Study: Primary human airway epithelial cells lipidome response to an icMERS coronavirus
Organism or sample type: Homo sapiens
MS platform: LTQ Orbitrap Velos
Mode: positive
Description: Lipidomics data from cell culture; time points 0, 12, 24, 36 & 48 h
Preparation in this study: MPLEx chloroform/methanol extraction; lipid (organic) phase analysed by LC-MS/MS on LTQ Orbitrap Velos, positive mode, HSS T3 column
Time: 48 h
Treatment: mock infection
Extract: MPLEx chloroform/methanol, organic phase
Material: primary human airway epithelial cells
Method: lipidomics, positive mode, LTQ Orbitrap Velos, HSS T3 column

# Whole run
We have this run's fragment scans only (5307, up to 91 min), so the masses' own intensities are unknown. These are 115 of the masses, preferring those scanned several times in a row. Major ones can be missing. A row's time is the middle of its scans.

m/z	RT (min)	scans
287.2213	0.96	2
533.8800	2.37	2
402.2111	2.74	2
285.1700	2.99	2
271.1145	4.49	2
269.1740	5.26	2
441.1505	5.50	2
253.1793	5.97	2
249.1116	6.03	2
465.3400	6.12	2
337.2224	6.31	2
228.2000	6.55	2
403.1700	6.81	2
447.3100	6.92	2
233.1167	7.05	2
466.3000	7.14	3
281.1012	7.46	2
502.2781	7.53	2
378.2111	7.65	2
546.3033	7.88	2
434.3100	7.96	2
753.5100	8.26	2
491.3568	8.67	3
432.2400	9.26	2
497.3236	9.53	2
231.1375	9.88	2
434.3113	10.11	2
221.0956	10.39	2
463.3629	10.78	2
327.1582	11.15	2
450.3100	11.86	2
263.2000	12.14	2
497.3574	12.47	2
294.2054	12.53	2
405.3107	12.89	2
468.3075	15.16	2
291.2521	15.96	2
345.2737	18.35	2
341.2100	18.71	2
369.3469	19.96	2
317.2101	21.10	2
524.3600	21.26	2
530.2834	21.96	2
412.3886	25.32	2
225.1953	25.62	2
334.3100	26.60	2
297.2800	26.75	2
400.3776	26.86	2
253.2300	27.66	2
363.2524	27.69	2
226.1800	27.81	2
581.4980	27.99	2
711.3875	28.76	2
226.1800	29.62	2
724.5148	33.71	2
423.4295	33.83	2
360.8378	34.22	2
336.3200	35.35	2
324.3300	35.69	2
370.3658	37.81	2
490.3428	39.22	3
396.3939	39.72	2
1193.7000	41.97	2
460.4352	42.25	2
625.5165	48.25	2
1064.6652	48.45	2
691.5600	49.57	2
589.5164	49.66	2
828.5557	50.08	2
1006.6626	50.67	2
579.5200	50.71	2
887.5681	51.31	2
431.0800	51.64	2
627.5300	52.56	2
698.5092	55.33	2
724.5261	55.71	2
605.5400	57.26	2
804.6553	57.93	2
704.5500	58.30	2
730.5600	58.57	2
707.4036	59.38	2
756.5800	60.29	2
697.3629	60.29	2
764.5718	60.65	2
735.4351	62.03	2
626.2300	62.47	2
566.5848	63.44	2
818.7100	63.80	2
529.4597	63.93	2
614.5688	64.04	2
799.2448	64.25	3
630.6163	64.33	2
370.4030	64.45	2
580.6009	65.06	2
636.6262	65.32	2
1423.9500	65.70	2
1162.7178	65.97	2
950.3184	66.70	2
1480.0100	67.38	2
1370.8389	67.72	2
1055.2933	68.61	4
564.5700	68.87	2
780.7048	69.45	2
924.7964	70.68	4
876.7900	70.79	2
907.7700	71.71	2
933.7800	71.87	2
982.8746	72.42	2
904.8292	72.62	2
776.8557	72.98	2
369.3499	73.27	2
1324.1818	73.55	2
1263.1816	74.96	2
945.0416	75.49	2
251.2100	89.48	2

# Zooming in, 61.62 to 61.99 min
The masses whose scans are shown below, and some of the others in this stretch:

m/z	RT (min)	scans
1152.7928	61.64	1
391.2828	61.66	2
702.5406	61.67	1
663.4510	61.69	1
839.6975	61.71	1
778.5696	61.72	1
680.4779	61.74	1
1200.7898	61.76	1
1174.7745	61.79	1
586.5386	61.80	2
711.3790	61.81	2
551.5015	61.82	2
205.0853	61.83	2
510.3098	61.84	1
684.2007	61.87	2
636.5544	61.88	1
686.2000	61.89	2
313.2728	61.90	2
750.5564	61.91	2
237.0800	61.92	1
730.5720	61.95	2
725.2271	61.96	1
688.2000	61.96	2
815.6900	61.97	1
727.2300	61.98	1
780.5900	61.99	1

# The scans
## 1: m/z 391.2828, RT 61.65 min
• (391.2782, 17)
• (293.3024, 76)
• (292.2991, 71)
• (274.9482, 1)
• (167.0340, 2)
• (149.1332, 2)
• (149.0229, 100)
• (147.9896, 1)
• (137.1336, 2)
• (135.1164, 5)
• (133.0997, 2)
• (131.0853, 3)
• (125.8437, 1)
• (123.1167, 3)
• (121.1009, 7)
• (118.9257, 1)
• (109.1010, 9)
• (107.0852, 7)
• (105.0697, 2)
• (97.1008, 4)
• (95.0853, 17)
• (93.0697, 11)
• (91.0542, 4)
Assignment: Tentative composition C24H39O4+. A better scan would help confirm this.

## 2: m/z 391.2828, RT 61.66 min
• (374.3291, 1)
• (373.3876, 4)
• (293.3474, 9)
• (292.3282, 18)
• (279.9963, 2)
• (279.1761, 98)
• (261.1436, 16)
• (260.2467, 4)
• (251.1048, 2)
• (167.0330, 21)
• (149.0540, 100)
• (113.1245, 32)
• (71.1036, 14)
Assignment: Tentative composition C24H39O4+. Some main peaks are unassigned, so the spectrum may be mixed.

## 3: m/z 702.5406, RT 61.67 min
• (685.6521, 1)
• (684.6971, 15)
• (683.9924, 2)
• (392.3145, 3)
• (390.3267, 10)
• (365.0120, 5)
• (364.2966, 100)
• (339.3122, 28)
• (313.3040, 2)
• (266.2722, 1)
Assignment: C39H77NO7P+; most likely C39H76NO7P as [M+H]+. No structure assigned. A better scan would help confirm this.
Annotated peaks:
  364.2966 = C19H43NO3P+

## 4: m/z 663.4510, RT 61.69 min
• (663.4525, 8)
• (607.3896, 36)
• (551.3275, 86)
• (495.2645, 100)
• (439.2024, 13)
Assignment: Likely Tris(2,4-di-tert-butylphenyl)phosphate, CC(C)(C)c1ccc(OP(=O)(Oc2ccc(C(C)(C)C)cc2C(C)(C)C)Oc2ccc(C(C)(C)C)cc2C(C)(C)C)c(C(C)(C)C)c1 (C42H63O4P, [M+H]+). Likely class: Organic phosphoric acids and derivatives.
Annotated peaks:
  439.2024 = C26H32O4P+
  495.2645 = C30H40O4P+ (loss of C12H24)
  551.3275 = C34H48O4P+ (loss of C8H16)
  607.3896 = C38H56O4P+ (loss of C4H8)
  663.4525 = C42H64O4P+ (precursor)
Ranked candidates for C42H63O4P [M+H]+:
  Tris(2,4-di-tert-butylphenyl)phosphate, CC(C)(C)c1ccc(OP(=O)(Oc2ccc(C(C)(C)C)cc2C(C)(C)C)Oc2ccc(C(C)(C)C)cc2C(C)(C)C)c(C(C)(C)C)c1 (80%)
  tris(3,5-ditert-butylphenyl) phosphate, CC(C)(C)c1cc(OP(=O)(Oc2cc(C(C)(C)C)cc(C(C)(C)C)c2)Oc2cc(C(C)(C)C)cc(C(C)(C)C)c2)cc(C(C)(C)C)c1 (4%)
  other (16%)

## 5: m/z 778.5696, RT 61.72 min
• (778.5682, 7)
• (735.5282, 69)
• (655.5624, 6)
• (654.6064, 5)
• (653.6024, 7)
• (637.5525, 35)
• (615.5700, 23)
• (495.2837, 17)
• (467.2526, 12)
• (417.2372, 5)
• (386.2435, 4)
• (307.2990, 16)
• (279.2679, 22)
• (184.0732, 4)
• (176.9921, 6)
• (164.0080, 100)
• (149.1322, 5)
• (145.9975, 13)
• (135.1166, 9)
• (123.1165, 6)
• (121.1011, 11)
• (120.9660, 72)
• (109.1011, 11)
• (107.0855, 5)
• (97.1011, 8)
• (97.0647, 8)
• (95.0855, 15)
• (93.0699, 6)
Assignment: C43H82NNaO7P+; most likely C43H82NO7P as [M+Na]+. No structure assigned. Likely class: Glycerophospholipids.
Annotated peaks:
  93.0699 = C7H9+
  95.0855 = C7H11+
  97.0647 = C6H9O+
  97.1011 = C7H13+
  107.0855 = C8H11+
  109.1011 = C8H13+
  121.1011 = C9H13+
  123.1165 = C9H15+
  135.1166 = C10H15+
  145.9975 = C2H6NNaO3P+
  149.1322 = C11H17+
  164.0080 = C2H8NNaO4P+
  176.9921 = C3H7NaO5P+
  279.2679 = C19H35O+
  307.2990 = C21H39O+
  467.2526 = C23H41NaO6P+
  495.2837 = C25H45NaO6P+
  655.5624 = C41H76NaO4+ (loss of C2H6NO3P)
  735.5282 = C41H77NaO7P+ (loss of C2H5N)
  778.5682 = C43H82NNaO7P+ (precursor)

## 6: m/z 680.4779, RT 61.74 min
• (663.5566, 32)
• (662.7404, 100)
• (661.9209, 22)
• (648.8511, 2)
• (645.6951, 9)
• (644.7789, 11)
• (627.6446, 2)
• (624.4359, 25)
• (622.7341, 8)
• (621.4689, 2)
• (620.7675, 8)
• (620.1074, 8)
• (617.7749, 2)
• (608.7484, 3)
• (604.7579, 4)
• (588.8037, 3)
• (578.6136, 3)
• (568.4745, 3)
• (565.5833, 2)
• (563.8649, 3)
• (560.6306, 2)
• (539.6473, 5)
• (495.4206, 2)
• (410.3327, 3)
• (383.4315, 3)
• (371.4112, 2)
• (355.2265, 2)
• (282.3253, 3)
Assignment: Tentative composition C42H67NO4P+. Another ion of the same compound would help confirm this.

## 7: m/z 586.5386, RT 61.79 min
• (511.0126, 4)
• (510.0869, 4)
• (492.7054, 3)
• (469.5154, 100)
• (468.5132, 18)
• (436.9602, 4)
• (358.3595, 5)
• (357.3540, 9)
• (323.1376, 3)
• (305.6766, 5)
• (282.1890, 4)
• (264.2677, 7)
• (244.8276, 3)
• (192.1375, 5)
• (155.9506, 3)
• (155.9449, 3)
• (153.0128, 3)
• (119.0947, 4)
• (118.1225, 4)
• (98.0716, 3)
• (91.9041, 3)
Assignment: Tentative composition C35H72NO5+.

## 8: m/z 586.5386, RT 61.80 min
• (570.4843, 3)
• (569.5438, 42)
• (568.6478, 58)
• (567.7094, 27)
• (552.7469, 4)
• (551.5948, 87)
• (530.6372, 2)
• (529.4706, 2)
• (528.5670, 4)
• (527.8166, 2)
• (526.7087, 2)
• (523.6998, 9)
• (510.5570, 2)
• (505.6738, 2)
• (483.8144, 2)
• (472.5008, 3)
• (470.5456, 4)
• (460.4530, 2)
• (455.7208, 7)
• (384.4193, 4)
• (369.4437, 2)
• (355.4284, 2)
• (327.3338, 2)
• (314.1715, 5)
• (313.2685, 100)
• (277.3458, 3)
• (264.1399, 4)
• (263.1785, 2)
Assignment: Tentative composition C35H72NO5+. Some main peaks are unassigned, so the spectrum may be mixed.

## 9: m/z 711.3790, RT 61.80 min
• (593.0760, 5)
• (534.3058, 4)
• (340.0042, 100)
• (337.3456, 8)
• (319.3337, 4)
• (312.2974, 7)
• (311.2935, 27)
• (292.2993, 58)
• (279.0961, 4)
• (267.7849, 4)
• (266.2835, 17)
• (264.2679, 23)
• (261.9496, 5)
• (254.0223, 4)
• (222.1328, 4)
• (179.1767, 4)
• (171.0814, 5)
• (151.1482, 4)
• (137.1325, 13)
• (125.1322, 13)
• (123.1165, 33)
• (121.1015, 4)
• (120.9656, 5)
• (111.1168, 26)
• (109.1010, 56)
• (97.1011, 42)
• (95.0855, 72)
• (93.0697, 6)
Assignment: By mass alone: 137.1325 C10H17+, 125.1322 C9H17+, 123.1165 C9H15+, 111.1168 C8H15+, 109.1010 C8H13+, 97.1011 C7H13+, 95.0855 C7H11+, 93.0697 C7H9+.

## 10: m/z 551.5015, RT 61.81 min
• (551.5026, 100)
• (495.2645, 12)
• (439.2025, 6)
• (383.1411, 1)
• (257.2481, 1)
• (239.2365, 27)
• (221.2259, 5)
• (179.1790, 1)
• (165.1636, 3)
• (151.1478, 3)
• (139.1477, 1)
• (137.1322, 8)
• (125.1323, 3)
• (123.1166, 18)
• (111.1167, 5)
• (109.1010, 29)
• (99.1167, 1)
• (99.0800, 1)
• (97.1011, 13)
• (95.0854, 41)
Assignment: Composition C35H67O4+; not identified further. Likely class: Glycerolipids.
Annotated peaks:
  95.0854 = C7H11+
  97.1011 = C7H13+
  109.1010 = C8H13+
  111.1167 = C8H15+
  123.1166 = C9H15+
  125.1323 = C9H17+
  137.1322 = C10H17+
  151.1478 = C11H19+
  165.1636 = C12H21+
  221.2259 = C16H29+
  239.2365 = C16H31O+
  551.5026 = C35H67O4+ (precursor)

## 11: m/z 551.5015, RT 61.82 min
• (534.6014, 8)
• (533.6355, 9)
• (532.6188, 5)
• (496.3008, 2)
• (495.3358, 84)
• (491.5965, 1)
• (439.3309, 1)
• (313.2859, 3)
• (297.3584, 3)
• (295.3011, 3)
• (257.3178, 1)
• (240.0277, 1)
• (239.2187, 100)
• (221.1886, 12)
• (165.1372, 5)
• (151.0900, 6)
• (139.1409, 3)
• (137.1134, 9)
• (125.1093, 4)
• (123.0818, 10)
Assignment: Composition C35H67O4+; not identified further. A better scan would help confirm this.

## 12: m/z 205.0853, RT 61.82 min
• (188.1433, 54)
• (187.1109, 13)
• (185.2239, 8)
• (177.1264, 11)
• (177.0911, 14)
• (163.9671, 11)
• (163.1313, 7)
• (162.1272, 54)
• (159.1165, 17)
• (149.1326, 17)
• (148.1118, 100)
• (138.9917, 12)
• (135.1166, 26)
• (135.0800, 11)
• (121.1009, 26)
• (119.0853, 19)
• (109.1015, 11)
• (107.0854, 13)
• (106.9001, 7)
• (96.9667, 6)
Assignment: Tentative composition C12H13O3+. The call may need more than this one scan.

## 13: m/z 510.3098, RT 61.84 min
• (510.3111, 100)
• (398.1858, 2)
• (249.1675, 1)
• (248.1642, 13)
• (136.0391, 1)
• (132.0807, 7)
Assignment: Likely Cyasorb, CCCCCCCCOc1ccc(-c2nc(-c3ccc(C)cc3C)nc(-c3ccc(C)cc3C)n2)c(O)c1 (C33H39N3O2, [M+H]+). Likely class: Phenol ethers.
Annotated peaks:
  132.0807 = C9H10N+
  136.0391 = C7H6NO2+
  248.1642 = C15H22NO2+
  398.1858 = C25H24N3O2+ (loss of C8H16)
  510.3111 = C33H40N3O2+ (precursor)
Ranked candidates for C33H39N3O2 [M+H]+:
  Cyasorb, CCCCCCCCOc1ccc(-c2nc(-c3ccc(C)cc3C)nc(-c3ccc(C)cc3C)n2)c(O)c1 (82%)
  CCCCC(CC)COc1ccc(-c2nc(-c3ccc(C)cc3C)nc(-c3ccc(C)cc3C)n2)c(O)c1 (3%)
  other (15%)

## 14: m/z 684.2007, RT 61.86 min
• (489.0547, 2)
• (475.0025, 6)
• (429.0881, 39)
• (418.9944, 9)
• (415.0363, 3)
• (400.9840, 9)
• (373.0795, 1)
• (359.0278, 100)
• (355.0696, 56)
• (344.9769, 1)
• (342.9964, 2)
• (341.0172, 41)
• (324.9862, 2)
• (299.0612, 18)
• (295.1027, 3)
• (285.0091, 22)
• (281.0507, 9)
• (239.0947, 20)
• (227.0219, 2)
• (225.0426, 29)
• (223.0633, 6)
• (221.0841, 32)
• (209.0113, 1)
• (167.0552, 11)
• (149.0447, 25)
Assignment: Reads as siloxane background ion.

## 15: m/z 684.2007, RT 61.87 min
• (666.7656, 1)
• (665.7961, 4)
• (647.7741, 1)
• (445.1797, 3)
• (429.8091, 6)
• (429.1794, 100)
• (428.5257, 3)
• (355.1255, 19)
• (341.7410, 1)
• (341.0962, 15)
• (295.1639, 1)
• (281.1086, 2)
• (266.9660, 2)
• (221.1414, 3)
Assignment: Reads as siloxane background ion. A better scan would help confirm this.

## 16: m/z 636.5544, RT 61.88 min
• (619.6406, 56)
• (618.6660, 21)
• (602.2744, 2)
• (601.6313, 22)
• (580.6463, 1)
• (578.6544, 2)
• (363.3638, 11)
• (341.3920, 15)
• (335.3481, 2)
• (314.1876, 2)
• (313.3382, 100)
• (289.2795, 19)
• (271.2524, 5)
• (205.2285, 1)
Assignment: Tentative composition C39H74NO5+. A better scan would help confirm this. Some main peaks are unassigned, so the spectrum may be mixed.

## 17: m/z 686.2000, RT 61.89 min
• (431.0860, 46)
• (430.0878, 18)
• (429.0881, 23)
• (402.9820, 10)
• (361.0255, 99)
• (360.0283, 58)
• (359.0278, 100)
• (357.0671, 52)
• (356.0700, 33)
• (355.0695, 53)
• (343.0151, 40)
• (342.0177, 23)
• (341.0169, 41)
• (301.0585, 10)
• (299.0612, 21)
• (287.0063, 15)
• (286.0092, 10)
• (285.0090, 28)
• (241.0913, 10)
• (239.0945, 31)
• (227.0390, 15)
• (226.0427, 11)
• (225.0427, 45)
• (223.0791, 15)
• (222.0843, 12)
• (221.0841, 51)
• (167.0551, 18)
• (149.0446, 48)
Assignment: Reads as siloxane background ion.

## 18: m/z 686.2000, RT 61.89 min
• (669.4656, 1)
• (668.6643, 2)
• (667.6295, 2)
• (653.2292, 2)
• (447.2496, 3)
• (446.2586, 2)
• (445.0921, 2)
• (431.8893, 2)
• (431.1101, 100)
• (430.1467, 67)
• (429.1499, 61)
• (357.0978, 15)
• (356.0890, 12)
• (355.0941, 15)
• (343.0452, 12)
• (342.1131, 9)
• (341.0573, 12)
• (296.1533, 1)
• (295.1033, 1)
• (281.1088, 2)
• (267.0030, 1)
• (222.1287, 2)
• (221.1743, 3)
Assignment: Reads as siloxane background ion. A better scan would help confirm this.

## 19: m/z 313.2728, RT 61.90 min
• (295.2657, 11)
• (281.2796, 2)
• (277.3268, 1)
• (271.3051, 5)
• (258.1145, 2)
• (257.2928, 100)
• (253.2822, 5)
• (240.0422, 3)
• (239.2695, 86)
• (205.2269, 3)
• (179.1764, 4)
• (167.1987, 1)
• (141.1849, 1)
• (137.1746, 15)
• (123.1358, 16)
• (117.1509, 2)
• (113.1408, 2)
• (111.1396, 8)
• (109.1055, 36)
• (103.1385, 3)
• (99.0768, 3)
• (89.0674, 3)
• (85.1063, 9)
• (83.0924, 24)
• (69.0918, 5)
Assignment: Tentative composition C19H37O3+. Some main peaks are unassigned, so the spectrum may be mixed.

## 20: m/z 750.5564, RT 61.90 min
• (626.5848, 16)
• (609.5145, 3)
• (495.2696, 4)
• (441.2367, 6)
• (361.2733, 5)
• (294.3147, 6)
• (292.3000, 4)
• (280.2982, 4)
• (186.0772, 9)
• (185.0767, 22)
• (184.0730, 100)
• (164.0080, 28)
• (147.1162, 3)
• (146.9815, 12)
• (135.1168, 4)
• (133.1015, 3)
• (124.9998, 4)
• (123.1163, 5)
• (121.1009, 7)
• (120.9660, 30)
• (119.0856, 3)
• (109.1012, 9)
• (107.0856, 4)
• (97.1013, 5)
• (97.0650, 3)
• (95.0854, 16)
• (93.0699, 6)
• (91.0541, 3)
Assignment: By mass alone: 121.1009 C9H13+, 109.1012 C8H13+, 97.1013 C7H13+, 95.0854 C7H11+, 93.0699 C7H9+.

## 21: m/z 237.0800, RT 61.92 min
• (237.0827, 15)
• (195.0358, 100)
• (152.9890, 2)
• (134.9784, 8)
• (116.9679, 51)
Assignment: Reads as inorganic or metal-containing ion.

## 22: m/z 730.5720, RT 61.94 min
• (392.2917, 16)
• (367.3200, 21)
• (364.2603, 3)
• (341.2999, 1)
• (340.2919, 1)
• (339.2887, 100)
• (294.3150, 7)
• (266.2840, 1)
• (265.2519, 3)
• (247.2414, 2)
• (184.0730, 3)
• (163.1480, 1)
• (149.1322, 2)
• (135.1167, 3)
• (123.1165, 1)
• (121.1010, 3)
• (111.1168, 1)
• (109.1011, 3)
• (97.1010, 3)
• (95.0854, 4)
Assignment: Composition C41H81NO7P+; not identified further.
Annotated peaks:
  294.3150 = C20H40N+
  339.2887 = C21H39O3+
  367.3200 = C23H43O3+
  392.2917 = C20H43NO4P+

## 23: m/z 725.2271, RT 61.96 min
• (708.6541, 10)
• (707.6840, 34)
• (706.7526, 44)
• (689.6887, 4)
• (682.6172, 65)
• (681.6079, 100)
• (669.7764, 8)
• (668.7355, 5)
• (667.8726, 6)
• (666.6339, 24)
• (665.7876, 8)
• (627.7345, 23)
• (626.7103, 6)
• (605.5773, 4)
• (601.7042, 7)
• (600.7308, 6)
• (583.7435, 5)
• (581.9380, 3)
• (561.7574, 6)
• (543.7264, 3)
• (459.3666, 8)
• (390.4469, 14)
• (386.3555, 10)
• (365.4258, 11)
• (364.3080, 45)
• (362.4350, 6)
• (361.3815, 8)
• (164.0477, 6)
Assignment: Tentative composition C33H41O18+. Some main peaks are unassigned, so the spectrum may be mixed.

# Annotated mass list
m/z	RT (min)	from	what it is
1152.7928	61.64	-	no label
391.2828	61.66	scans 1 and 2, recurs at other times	tentatively C24H39O4+ (perhaps background, or a peak's tail)
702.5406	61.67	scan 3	probably C39H76NO7P [M+H]+
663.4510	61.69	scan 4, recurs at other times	likely Tris(2,4-di-tert-butylphenyl)phosphate, C42H63O4P [M+H]+, usually a lab contaminant (perhaps background, or a peak's tail)
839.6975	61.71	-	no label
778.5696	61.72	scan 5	probably C43H82NO7P [M+Na]+
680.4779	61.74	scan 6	tentatively C42H67NO4P+
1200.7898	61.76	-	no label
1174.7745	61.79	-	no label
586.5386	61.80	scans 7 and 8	tentatively C35H72NO5+
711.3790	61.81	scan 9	no label
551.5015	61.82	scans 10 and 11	C35H67O4+
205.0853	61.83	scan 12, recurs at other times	tentatively C12H13O3+ (perhaps background, or a peak's tail)
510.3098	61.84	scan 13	likely Cyasorb, C33H39N3O2 [M+H]+, usually a lab contaminant
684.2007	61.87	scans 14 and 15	probably a siloxane background ion
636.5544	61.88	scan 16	tentatively C39H74NO5+ (the spectrum may be mixed)
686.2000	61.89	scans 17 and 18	probably a siloxane background ion
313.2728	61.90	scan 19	tentatively C19H37O3+ (the spectrum may be mixed)
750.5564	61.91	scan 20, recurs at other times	no label (perhaps background, or a peak's tail)
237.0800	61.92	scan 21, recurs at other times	probably an inorganic or metal-containing ion (perhaps background, or a peak's tail)
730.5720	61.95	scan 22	C41H81NO7P+
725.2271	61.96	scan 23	tentatively C33H41O18+ (the spectrum may be mixed)
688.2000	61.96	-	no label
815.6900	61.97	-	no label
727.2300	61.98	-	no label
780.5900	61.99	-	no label